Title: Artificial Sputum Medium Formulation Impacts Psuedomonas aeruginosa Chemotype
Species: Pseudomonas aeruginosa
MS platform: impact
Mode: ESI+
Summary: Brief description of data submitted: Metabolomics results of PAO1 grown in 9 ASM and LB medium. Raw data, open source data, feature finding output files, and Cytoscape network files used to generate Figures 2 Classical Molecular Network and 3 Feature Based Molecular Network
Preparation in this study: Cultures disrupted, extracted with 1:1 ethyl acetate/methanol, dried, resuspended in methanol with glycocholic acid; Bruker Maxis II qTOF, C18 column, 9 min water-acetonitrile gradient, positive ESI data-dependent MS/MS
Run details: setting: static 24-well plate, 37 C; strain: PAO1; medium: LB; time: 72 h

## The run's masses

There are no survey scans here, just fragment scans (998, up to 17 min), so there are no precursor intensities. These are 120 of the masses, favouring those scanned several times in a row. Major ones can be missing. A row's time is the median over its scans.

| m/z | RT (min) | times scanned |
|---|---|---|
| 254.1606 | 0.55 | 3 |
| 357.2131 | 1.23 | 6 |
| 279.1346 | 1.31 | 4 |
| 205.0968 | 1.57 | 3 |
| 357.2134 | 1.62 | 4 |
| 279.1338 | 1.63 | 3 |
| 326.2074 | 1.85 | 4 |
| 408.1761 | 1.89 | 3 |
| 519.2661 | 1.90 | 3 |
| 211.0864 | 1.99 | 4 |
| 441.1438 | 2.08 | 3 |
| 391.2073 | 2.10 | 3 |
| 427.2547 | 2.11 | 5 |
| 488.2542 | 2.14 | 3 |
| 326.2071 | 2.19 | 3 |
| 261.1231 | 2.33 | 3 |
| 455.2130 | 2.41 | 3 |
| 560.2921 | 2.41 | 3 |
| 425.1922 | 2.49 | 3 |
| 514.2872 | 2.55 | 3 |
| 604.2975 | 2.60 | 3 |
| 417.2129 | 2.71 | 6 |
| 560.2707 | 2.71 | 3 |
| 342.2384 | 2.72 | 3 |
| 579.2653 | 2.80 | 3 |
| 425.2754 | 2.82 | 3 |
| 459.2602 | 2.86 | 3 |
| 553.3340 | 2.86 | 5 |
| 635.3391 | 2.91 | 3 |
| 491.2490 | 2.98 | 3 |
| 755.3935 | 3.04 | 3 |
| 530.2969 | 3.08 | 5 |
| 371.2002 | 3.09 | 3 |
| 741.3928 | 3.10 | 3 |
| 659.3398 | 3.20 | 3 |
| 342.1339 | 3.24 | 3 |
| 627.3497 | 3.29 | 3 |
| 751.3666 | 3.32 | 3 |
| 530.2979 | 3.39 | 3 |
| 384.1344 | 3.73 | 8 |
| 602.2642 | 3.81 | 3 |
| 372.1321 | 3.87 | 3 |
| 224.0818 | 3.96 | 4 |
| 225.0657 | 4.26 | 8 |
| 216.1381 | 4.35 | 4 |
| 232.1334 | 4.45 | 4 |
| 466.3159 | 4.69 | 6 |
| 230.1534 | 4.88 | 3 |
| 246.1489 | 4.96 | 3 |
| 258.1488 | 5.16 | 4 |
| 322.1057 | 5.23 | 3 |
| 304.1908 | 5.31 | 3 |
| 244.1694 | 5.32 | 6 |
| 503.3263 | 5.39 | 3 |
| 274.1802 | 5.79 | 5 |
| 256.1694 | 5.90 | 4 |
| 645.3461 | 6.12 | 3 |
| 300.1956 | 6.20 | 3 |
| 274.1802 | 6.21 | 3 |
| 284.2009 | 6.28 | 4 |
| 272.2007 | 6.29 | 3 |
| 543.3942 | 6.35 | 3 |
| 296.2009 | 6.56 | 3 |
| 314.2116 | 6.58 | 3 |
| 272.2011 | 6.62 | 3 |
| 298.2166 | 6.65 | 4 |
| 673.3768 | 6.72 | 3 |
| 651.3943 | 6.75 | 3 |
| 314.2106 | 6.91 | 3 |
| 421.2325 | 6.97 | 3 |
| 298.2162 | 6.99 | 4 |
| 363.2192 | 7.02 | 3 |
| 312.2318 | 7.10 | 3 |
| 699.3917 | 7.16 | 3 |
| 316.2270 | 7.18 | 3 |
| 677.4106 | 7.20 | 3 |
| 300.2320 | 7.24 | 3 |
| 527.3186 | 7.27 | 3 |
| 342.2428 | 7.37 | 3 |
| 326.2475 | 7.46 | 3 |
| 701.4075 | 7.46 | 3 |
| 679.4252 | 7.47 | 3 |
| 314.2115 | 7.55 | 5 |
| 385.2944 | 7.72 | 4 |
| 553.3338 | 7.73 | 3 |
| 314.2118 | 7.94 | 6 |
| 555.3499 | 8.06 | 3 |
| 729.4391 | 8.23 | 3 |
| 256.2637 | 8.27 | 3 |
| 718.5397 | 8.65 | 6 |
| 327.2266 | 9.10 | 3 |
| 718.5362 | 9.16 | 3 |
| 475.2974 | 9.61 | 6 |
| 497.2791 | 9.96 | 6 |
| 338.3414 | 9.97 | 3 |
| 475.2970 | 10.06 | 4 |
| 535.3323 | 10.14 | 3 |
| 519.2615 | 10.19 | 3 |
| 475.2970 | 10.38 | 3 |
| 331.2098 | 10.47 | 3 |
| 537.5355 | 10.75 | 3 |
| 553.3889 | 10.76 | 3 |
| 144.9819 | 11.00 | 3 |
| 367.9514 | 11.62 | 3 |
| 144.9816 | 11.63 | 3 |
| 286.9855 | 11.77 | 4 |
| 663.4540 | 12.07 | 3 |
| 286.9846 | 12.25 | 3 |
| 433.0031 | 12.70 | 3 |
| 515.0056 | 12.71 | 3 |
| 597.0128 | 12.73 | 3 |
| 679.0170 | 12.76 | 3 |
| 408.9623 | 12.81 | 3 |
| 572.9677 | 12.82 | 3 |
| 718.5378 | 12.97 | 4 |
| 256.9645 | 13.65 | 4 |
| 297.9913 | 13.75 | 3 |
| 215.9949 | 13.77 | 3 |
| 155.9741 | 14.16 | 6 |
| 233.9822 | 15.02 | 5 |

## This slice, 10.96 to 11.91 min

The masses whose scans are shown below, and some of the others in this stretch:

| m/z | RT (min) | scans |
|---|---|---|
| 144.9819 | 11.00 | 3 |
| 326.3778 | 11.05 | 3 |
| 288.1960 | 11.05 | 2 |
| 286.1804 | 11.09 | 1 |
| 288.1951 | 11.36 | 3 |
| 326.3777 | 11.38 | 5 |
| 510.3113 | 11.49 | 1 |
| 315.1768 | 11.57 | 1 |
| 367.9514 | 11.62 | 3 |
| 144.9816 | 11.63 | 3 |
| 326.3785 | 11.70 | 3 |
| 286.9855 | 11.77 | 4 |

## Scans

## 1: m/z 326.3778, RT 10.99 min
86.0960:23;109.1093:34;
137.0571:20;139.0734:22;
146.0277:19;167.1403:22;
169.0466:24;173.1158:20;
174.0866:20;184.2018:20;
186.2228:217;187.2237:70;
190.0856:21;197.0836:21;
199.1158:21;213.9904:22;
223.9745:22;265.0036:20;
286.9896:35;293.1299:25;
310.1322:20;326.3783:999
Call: Best ion formula, uncertain: C22H48N+.

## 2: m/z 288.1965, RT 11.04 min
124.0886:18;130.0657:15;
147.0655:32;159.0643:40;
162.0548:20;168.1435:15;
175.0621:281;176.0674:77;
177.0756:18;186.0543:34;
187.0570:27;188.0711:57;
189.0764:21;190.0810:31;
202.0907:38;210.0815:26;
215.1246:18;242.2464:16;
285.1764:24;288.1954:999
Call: Ion formula C18H26NO2+; adduct and structure open. This scan alone may not settle the call.
Assigned peaks:
  130.0657 = C9H8N+ (C9H18O2 lost)
  162.0548 = C9H8NO2+ (C9H18 lost)
  175.0621 = C10H9NO2+•
  188.0711 = C11H10NO2+ (C7H16 lost)
  288.1954 = C18H26NO2+ (precursor)

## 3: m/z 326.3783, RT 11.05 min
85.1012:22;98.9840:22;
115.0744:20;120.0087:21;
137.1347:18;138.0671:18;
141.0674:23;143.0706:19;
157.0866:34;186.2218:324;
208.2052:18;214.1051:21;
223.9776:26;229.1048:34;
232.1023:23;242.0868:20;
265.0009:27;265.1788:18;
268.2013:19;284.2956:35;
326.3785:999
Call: Tentatively Didecyl-dimethylammonium, CCCCCCCCCC[N+](C)(C)CCCCCCCCCC or a related isomer (C22H48N, [M]+). Likely class: Organonitrogen compounds.
Assigned peaks:
  85.1012 = C6H13+
  186.2218 = C12H28N+ (C10H20 lost)
  326.3785 = C22H48N+ (precursor)
Candidates for C22H48N [M]+, with the chance of each:
  Didecyl-dimethylammonium, CCCCCCCCCC[N+](C)(C)CCCCCCCCCC 33%
  other 67%

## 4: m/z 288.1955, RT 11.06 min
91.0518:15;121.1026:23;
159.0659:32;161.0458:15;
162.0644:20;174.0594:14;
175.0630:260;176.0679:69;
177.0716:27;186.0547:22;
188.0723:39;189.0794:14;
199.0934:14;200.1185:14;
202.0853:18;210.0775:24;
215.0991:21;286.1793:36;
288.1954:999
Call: Ion formula C18H26NO2+; adduct and structure open. This scan alone may not settle the call.
Assigned peaks:
  175.0630 = C10H9NO2+•
  202.0853 = C12H12NO2+ (C6H14 lost)
  288.1954 = C18H26NO2+ (precursor)

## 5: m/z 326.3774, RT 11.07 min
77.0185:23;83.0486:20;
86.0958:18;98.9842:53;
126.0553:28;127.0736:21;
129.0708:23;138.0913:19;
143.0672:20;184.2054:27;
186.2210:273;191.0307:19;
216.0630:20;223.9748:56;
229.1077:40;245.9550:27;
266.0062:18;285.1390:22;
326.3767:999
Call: [M]+ of C22H48N; probably Didecyl-dimethylammonium, CCCCCCCCCC[N+](C)(C)CCCCCCCCCC or a near isomer. Likely class: Organonitrogen compounds.
Assigned peaks:
  86.0958 = C5H12N+
  184.2054 = C12H26N+ (C10H22 lost)
  186.2210 = C12H28N+ (C10H20 lost)
  326.3767 = C22H48N+ (precursor)
Candidates for C22H48N [M]+, with the chance of each:
  Didecyl-dimethylammonium, CCCCCCCCCC[N+](C)(C)CCCCCCCCCC 33%
  other 67%

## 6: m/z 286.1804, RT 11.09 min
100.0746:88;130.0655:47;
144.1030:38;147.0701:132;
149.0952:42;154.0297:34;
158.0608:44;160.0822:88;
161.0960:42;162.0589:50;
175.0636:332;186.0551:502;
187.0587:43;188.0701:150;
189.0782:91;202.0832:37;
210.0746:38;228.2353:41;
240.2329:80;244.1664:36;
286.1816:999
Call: Likely formula C18H23NO2 ([M+H]+, ion C18H24NO2+).
Assigned peaks:
  100.0746 = C5H10NO+ (C13H14O lost)
  130.0655 = C9H8N+ (C9H16O2 lost)
  149.0952 = C10H13O+ (C8H11NO lost)
  161.0960 = C11H13O+ (C7H11NO lost)
  186.0551 = C11H8NO2+ (C7H16 lost)
  188.0701 = C11H10NO2+ (C7H14 lost)
  189.0782 = C11H11NO2+•
  286.1816 = C18H24NO2+ (precursor)
Candidates for C18H23NO2 [M+H]+, with the chance of each:
  1-hydroxy-2-(non-1-en-1-yl)quinolin-4-one, CCCCCCCC=Cc1cc(=O)c2ccccc2n1O 29%
  1-hydroxy-2-[(E)-non-2-enyl]quinolin-4-one, CCCCCCC=CCc1cc(=O)c2ccccc2n1O 4%
  3-(3-cyclohexylpropyl)-4-hydroxy-1H-quinolin-2-one, O=c1[nH]c2ccccc2c(O)c1CCCC1CCCCC1 3%
  other 64%

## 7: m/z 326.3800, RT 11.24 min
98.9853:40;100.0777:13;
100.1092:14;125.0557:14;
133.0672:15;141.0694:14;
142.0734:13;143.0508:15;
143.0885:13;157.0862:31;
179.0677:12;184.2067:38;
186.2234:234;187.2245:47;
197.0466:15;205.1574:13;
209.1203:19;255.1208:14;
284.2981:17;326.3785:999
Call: Unassigned.

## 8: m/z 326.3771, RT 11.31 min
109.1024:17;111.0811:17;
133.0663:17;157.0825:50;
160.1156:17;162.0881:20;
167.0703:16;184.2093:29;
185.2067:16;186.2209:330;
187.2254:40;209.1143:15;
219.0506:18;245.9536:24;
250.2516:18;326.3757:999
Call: [M]+ of C22H48N; probably Didecyl-dimethylammonium, CCCCCCCCCC[N+](C)(C)CCCCCCCCCC or a near isomer. Likely class: Organonitrogen compounds.
Assigned peaks:
  186.2209 = C12H28N+ (C10H20 lost)
  326.3757 = C22H48N+ (precursor)
Candidates for C22H48N [M]+, with the chance of each:
  Didecyl-dimethylammonium, CCCCCCCCCC[N+](C)(C)CCCCCCCCCC 33%
  other 67%

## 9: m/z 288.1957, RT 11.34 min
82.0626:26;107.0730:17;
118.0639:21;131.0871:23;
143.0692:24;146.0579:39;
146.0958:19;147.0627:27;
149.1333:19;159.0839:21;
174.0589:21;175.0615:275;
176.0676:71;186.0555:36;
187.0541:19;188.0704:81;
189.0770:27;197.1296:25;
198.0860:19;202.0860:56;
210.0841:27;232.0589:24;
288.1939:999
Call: Ion formula C18H26NO2+; adduct and structure open. This scan alone may not settle the call.

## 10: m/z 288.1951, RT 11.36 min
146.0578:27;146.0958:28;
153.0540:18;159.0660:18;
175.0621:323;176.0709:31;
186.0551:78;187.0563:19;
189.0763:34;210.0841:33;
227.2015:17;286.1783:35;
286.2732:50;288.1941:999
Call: Ion formula C18H26NO2+; adduct and structure open. Likely class: Quinolines and derivatives. This scan alone may not settle the call.
Assigned peaks:
  146.0958 = C10H12N+ (C8H14O2 lost)
  175.0621 = C10H9NO2+•
  176.0709 = C10H10NO2+ (C8H16 lost)
  288.1941 = C18H26NO2+ (precursor)

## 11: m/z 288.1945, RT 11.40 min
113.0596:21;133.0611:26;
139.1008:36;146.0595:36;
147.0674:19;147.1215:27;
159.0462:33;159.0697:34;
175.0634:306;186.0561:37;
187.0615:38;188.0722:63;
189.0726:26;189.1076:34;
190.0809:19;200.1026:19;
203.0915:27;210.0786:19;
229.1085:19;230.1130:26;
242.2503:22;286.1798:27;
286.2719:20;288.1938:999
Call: Best ion formula, uncertain: C18H26NO2+. Likely class: Quinolines and derivatives.
Assigned peaks:
  113.0596 = C6H9O2+ (C12H17N lost)
  146.0595 = C9H8NO+ (C9H18O lost)
  175.0634 = C10H9NO2+•
  288.1938 = C18H26NO2+ (precursor)

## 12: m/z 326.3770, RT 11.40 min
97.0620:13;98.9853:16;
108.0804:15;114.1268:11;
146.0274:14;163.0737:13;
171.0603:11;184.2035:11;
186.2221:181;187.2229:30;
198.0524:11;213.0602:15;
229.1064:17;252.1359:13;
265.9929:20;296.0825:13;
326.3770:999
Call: Tentatively Didecyl-dimethylammonium, CCCCCCCCCC[N+](C)(C)CCCCCCCCCC or a related isomer (C22H48N, [M]+). Likely class: Organonitrogen compounds. This scan alone may not settle the call.
Assigned peaks:
  114.1268 = C7H16N+
  186.2221 = C12H28N+ (C10H20 lost)
  326.3770 = C22H48N+ (precursor)

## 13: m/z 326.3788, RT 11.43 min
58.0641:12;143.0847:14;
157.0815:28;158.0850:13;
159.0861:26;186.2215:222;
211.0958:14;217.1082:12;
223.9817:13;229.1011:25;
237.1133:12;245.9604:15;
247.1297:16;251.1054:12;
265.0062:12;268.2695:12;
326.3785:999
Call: Tentatively Didecyl-dimethylammonium, CCCCCCCCCC[N+](C)(C)CCCCCCCCCC or a related isomer (C22H48N, [M]+). Likely class: Organonitrogen compounds. This scan alone may not settle the call.
Assigned peaks:
  58.0641 = C3H8N+
  186.2215 = C12H28N+ (C10H20 lost)
  326.3785 = C22H48N+ (precursor)

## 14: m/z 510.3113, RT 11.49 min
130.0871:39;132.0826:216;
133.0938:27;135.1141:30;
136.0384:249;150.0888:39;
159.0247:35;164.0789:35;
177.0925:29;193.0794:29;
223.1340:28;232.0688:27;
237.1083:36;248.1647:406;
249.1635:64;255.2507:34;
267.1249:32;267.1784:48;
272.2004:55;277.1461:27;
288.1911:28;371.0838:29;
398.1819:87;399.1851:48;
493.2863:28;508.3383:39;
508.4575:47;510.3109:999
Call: Likely formula C33H39N3O2 ([M+H]+, ion C33H40N3O2+). Likely class: Phenol ethers.
Assigned peaks:
  136.0384 = C7H6NO2+
  248.1647 = C15H22NO2+
  249.1635 = C19H21+
  272.2004 = C18H26NO+
  493.2863 = C33H37N2O2+ (NH3 lost)
  510.3109 = C33H40N3O2+ (precursor)

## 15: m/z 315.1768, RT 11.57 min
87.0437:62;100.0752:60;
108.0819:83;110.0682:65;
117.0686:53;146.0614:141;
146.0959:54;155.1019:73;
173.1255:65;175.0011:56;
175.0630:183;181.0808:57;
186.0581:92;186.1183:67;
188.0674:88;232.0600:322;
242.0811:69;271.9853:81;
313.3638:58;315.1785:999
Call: Low-mass fragments fit 146.0959 C10H12N+, 87.0437 C4H7O2+.

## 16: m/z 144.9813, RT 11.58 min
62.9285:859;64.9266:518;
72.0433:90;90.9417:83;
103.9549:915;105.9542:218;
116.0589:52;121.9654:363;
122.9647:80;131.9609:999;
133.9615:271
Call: Likely inorganic or metal-containing ion.

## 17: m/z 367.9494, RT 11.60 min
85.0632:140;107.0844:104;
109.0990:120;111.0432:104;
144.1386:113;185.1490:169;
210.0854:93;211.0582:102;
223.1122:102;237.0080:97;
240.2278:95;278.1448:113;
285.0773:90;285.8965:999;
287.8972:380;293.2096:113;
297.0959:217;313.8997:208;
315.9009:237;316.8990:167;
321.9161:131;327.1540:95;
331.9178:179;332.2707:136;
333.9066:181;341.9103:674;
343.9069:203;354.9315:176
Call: Likely inorganic or metal-containing ion. This scan alone may not settle the call.

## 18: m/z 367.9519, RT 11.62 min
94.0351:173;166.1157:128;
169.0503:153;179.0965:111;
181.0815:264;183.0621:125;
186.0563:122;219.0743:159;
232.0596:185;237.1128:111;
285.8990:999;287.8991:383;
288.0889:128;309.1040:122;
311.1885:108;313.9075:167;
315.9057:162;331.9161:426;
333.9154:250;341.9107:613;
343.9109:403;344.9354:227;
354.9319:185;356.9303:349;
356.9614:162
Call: Likely inorganic or metal-containing ion.

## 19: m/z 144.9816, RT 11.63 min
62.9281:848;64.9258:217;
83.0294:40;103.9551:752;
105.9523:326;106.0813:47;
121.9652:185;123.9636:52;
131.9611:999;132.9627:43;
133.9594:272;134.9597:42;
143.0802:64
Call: Likely inorganic or metal-containing ion.

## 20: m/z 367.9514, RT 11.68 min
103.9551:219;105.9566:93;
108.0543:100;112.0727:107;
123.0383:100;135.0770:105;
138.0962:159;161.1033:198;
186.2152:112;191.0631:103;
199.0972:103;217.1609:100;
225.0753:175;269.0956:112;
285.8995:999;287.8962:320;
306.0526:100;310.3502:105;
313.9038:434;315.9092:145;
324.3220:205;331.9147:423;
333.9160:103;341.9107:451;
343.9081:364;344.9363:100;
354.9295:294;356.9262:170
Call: Likely inorganic or metal-containing ion. This scan alone may not settle the call.

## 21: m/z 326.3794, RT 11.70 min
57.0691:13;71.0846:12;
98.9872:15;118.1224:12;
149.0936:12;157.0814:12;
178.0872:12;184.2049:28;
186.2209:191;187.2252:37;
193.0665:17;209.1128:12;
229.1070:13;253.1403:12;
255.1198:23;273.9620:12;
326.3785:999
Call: [M]+ of C22H48N; probably Didecyl-dimethylammonium, CCCCCCCCCC[N+](C)(C)CCCCCCCCCC or a near isomer. Likely class: Organonitrogen compounds. This scan alone may not settle the call.
Assigned peaks:
  57.0691 = C4H9+
  71.0846 = C5H11+
  184.2049 = C12H26N+ (C10H22 lost)
  186.2209 = C12H28N+ (C10H20 lost)
  326.3785 = C22H48N+ (precursor)

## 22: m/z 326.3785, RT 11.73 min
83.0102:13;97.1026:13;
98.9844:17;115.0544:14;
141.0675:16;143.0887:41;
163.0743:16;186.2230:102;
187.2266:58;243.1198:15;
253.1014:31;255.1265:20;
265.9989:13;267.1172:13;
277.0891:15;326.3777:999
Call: Best ion formula, uncertain: C22H48N+.

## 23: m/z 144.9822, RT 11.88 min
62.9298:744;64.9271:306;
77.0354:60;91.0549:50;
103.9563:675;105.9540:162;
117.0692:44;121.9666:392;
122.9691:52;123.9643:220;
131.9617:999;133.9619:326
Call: Likely inorganic or metal-containing ion.

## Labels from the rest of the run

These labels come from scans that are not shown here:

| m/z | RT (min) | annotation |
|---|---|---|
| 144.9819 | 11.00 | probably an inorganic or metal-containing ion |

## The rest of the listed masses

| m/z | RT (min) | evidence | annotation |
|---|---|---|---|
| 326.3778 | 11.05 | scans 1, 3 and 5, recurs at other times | likely Didecyl-dimethylammonium or an isomer, C22H48N [M]+, usually a lab contaminant (perhaps background, or a peak's tail) |
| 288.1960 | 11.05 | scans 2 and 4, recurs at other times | probably C18H26NO2+ (perhaps background, or a peak's tail) |
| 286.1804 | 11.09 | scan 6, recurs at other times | probably C18H23NO2 [M+H]+ (perhaps background, or a peak's tail) |
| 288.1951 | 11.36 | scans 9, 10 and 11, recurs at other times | probably C18H26NO2+ (perhaps background, or a peak's tail) |
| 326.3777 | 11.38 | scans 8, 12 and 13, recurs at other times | likely Didecyl-dimethylammonium or an isomer, C22H48N [M]+, usually a lab contaminant (perhaps background, or a peak's tail) |
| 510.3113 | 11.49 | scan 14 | probably C33H39N3O2 [M+H]+ |
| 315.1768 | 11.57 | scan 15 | unknown |
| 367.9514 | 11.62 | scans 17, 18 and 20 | probably an inorganic or metal-containing ion |
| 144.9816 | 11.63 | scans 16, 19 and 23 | probably an inorganic or metal-containing ion |
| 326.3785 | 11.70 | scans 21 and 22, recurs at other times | likely Didecyl-dimethylammonium or an isomer, C22H48N [M]+, usually a lab contaminant (perhaps background, or a peak's tail) |
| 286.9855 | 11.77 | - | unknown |